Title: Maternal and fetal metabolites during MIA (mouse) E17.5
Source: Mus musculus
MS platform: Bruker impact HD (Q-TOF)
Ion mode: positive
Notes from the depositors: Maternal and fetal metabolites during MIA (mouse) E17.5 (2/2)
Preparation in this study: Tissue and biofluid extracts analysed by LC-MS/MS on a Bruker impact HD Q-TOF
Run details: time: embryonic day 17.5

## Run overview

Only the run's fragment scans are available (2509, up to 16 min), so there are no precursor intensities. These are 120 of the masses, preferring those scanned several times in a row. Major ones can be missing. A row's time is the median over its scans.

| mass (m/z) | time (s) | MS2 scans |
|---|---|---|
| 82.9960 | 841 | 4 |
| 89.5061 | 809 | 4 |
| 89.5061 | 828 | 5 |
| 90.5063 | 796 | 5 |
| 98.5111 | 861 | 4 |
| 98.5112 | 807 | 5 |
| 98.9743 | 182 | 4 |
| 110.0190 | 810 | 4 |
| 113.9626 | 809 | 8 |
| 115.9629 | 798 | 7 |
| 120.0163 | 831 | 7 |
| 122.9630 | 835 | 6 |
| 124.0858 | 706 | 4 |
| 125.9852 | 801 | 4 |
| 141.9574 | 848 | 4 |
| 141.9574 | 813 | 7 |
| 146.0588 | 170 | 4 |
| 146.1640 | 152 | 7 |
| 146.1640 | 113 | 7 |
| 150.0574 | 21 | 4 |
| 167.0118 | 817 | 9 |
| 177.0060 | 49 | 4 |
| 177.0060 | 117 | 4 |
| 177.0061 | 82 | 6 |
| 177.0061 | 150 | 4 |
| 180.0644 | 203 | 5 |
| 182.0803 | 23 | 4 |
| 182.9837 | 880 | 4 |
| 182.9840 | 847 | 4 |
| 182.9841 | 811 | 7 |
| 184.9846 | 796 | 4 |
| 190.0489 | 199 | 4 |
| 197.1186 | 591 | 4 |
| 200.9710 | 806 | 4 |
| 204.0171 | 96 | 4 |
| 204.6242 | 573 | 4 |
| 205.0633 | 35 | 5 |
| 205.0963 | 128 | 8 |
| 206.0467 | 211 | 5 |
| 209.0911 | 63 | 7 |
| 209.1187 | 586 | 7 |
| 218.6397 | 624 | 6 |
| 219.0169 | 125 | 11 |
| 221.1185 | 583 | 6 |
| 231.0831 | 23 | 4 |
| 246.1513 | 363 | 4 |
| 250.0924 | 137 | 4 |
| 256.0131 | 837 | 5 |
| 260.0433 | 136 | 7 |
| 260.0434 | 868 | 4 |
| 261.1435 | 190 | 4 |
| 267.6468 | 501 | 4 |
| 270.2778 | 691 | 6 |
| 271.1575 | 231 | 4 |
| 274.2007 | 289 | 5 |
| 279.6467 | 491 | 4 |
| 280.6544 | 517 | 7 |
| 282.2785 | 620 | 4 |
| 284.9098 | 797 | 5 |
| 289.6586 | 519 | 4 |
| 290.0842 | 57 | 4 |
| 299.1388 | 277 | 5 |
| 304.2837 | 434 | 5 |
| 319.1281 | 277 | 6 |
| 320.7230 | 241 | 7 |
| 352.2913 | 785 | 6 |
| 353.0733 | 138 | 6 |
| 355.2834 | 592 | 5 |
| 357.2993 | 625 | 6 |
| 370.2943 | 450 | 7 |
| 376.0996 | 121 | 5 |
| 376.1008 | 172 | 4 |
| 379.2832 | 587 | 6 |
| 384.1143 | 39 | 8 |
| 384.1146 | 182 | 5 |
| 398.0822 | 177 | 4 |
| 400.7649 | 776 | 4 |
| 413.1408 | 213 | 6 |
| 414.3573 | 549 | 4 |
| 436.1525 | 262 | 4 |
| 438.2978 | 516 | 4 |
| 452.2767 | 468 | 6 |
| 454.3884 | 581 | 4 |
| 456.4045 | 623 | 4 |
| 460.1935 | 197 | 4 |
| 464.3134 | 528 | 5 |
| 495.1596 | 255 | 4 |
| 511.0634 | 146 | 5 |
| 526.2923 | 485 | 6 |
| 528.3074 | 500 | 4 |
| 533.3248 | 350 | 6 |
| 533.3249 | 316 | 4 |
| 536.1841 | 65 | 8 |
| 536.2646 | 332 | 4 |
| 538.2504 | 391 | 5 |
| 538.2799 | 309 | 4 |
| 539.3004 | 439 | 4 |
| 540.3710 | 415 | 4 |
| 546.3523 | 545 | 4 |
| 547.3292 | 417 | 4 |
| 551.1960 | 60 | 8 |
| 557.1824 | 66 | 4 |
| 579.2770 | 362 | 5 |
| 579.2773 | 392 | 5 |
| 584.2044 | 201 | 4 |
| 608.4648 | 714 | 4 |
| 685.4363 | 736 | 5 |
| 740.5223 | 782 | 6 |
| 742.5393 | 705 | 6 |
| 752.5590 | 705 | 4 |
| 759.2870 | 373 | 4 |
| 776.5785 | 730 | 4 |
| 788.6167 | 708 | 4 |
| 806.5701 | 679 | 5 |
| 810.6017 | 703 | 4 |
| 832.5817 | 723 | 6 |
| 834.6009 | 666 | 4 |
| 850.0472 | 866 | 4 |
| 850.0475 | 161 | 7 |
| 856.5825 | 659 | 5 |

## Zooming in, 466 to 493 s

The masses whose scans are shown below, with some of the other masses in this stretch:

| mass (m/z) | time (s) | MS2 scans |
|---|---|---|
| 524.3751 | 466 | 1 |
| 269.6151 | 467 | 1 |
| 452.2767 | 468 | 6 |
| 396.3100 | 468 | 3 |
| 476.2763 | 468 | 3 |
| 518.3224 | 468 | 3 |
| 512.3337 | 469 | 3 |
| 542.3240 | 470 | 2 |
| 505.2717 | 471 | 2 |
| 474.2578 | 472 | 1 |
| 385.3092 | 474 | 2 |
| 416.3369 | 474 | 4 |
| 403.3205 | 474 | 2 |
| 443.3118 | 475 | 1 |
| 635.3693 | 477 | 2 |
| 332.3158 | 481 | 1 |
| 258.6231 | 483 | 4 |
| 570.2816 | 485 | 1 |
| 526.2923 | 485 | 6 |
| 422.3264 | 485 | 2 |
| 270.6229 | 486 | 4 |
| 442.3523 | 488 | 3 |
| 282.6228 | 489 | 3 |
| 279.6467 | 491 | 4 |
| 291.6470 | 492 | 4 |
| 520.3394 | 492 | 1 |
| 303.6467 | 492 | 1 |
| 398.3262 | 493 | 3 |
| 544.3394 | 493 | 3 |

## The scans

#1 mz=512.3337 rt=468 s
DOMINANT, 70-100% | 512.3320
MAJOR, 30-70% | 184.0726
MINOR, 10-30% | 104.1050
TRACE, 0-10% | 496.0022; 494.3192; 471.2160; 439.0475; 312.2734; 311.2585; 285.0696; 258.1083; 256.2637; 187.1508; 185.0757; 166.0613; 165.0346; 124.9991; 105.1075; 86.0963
Best ion formula, uncertain: C24H51NO8P+. This scan alone may not settle the call.
Annotated peaks:
- 512.3320: C24H51NO8P+ (precursor)
- 494.3192: C24H49NO7P+
- 258.1083: C8H21NO6P+
- 184.0726: C5H15NO4P+
- 166.0613: C5H13NO3P+
- 124.9991: C2H6O4P+
- 86.0963: C5H12N+

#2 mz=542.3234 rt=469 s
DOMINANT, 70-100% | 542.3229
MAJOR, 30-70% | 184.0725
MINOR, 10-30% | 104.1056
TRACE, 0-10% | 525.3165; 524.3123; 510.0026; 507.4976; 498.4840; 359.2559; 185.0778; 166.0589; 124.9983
Level 3: LPC 20:5 | C28H48NO7P | [M+H]+.
Annotated peaks:
- 542.3229: C28H49NO7P+ (precursor)
- 524.3123: C28H47NO6P+
- 184.0725: C5H15NO4P+
- 124.9983: C2H6O4P+
- 104.1056: C5H14NO+

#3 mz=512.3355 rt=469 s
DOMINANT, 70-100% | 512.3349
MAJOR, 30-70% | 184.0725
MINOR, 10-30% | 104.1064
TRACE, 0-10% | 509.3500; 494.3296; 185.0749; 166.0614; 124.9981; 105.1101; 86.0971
Tentatively the lipid LPC 16:0;O (C24H50NO8P, [M+H]+).
Annotated peaks:
- 512.3349: C24H51NO8P+ (precursor)
- 184.0725: C5H15NO4P+
- 166.0614: C5H13NO3P+
- 104.1064: C5H14NO+

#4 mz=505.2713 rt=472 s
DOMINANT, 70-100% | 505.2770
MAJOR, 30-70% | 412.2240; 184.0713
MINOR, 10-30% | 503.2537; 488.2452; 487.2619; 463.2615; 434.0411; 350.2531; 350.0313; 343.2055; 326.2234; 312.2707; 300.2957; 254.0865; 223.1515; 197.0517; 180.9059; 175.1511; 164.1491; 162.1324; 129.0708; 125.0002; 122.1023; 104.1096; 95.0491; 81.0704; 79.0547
Fragments with one fitting formula: 95.0491 C6H7O+. Candidate ion formulas, none certain: C27H41N2O5S+, score 0.45. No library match.

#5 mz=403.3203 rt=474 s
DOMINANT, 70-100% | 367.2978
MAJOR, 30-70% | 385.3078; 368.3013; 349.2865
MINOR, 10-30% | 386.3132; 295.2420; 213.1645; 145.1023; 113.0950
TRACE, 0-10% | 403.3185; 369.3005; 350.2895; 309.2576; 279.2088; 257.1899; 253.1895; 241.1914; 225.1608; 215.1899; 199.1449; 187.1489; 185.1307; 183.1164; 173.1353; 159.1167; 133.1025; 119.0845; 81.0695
The ion is C26H43O3+. Another ion of the same compound would help confirm this.
Annotated peaks:
- 403.3185: C26H43O3+ (precursor)
- 385.3078: C26H41O2+
- 367.2978: C26H39O+
- 349.2865: C26H37+
- 309.2576: C23H33+
- 257.1899: C18H25O+
- 185.1307: C14H17+
- 183.1164: C14H15+
- 159.1167: C12H15+
- 119.0845: C9H11+
- 113.0950: C7H13O+
- 81.0695: C6H9+

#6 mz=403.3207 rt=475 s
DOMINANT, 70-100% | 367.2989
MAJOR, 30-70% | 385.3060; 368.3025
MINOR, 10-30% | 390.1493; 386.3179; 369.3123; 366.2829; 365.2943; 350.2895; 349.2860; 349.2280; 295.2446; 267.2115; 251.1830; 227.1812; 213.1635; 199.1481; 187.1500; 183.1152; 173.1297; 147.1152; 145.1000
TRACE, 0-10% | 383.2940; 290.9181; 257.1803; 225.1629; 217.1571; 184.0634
The ion is C26H43O3+.

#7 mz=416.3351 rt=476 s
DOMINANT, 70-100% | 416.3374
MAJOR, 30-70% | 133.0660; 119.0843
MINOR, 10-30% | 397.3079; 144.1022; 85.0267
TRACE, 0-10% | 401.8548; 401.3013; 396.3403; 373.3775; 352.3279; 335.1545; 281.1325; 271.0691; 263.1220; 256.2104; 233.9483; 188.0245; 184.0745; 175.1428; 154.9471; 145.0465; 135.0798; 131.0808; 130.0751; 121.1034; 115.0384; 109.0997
CAR 16:0;O, C23H45NO5, [M+H]+; acylcarnitine by its class-specific fragments.
Annotated peaks:
- 416.3374: C23H46NO5+ (precursor)
- 135.0798: C9H11O+
- 119.0843: C9H11+
- 115.0384: C5H7O3+
- 109.0997: C8H13+

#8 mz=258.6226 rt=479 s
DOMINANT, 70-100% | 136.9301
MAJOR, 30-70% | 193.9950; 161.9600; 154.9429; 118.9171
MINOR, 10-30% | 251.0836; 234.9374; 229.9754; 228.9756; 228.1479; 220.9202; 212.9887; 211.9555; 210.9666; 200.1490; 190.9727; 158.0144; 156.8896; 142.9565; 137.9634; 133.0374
Likely inorganic or metal-containing ion.

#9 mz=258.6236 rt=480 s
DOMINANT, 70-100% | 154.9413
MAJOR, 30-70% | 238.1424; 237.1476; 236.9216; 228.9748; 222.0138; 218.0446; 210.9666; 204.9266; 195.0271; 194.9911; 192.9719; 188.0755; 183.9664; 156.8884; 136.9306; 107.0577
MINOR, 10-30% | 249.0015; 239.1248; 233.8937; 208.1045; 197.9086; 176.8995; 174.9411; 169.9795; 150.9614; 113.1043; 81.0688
Likely inorganic or metal-containing ion. This scan alone may not settle the call.

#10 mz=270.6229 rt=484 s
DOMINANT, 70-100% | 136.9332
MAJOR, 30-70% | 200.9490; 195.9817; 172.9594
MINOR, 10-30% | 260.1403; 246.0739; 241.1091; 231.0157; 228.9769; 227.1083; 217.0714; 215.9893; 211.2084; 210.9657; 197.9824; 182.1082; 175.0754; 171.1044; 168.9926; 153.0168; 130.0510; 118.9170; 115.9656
Likely inorganic or metal-containing ion. This scan alone may not settle the call.

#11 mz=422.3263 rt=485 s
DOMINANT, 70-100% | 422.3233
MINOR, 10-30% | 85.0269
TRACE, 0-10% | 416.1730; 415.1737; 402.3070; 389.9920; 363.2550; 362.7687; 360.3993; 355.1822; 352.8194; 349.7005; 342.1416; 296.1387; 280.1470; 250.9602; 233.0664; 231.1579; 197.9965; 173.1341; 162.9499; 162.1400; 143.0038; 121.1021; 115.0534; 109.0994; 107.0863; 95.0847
The ion is C25H44NO4+. This scan alone may not settle the call.

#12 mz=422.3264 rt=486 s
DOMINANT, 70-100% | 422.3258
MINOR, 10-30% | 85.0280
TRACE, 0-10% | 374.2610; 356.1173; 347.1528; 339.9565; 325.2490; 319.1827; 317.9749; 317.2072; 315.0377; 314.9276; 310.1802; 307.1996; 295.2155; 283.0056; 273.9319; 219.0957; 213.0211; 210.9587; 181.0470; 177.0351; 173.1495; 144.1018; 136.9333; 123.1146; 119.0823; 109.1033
Best ion formula, uncertain: C25H44NO4+.

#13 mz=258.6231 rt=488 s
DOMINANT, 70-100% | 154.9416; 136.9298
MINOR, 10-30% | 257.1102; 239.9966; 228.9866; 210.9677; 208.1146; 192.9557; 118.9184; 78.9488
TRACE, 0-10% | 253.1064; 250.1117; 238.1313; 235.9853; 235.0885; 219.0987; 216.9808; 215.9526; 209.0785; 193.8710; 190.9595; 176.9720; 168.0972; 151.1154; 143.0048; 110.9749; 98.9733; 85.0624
Likely inorganic or metal-containing ion.

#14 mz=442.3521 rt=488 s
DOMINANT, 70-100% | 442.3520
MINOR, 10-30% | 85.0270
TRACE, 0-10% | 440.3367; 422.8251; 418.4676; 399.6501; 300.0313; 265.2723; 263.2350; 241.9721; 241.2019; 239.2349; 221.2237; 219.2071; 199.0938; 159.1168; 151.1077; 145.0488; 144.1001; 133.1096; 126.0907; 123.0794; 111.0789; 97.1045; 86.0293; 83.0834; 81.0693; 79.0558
CAR 18:1;O, C25H47NO5, [M+H]+; acylcarnitine by its class-specific fragments. The places of the oxygens and of any double bond are not determined.
Annotated peaks:
- 442.3520: C25H48NO5+ (precursor)
- 263.2350: C18H31O+
- 239.2349: C16H31O+
- 159.1168: C12H15+
- 145.0488: C6H9O4+
- 126.0907: C7H12NO+
- 123.0794: C8H11O+
- 111.0789: C7H11O+
- 81.0693: C6H9+

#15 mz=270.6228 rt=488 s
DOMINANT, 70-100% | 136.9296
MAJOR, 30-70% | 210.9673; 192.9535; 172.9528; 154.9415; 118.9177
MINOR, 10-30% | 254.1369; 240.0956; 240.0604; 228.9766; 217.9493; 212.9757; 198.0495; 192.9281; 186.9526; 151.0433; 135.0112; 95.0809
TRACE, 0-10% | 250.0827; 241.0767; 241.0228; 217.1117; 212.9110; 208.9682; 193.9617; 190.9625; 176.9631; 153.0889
Likely inorganic or metal-containing ion.

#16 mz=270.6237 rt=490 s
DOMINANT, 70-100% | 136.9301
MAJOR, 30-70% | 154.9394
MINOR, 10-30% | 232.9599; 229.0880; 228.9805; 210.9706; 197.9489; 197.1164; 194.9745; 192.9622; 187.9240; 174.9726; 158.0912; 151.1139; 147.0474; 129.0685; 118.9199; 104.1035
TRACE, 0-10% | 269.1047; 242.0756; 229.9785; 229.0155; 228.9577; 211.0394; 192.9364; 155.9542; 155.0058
Likely inorganic or metal-containing ion.

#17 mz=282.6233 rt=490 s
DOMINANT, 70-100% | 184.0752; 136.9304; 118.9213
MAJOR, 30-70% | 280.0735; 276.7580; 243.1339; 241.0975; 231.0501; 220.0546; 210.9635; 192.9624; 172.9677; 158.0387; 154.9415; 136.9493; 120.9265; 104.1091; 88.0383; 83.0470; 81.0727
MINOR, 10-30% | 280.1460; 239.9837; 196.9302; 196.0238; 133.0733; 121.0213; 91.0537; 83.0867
Formula: undetermined. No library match.

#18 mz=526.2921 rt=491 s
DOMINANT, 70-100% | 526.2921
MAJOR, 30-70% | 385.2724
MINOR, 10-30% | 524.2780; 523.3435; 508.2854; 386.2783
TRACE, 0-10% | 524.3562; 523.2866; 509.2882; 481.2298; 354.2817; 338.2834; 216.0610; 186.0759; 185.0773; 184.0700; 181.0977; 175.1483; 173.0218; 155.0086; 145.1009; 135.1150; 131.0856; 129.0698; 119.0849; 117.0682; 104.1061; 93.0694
The ion is C27H45NO7P+. Likely class: Glycerophospholipids.
Annotated peaks:
- 526.2921: C27H45NO7P+ (precursor)
- 385.2724: C25H37O3+
- 338.2834: C24H36N+
- 216.0610: C5H15NO6P+
- 186.0759: C8H12NO4+
- 181.0977: C7H18O3P+
- 145.1009: C11H13+
- 131.0856: C10H11+
- 129.0698: C10H9+
- 119.0849: C9H11+
- 104.1061: C5H14NO+
- 93.0694: C7H9+

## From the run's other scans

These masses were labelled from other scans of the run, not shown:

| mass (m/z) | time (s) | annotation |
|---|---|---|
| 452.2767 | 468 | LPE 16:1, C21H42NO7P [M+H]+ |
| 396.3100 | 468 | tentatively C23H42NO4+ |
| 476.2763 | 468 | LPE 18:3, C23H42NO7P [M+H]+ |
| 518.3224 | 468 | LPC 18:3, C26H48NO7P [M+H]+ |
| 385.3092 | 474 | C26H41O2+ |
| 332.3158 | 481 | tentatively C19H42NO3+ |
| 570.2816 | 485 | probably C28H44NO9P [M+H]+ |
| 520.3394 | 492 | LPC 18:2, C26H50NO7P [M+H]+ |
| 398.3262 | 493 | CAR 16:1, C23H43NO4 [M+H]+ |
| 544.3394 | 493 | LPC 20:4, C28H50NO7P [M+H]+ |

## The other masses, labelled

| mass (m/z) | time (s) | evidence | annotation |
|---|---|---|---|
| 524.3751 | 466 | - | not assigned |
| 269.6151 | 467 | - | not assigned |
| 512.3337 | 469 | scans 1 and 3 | tentatively LPC 16:0;O, C24H50NO8P [M+H]+ |
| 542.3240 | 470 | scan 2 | LPC 20:5, C28H48NO7P [M+H]+ |
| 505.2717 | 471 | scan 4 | not assigned |
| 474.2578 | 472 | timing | probably [M+Na]+ of the molecule that gives 452.2767 (LPE 16:1) |
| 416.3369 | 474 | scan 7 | CAR 16:0;O, C23H45NO5 [M+H]+ |
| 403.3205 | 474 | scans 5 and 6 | probably C26H43O3+ |
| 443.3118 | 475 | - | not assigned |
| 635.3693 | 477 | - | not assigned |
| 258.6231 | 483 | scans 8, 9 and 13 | probably an inorganic or metal-containing ion |
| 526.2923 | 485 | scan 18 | C27H45NO7P+ |
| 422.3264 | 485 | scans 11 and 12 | probably C25H44NO4+ |
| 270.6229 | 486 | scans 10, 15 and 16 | probably an inorganic or metal-containing ion |
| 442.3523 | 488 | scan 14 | CAR 18:1;O, C25H47NO5 [M+H]+ |
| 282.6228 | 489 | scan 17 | not assigned |
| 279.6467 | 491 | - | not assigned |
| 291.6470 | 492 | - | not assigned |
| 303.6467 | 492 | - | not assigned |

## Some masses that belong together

- At 468 s, 2 masses probably come from one molecule, LPE 16:1 (C21H42NO7P): 452.2767 [M+H]+ and 474.2578 [M+Na]+.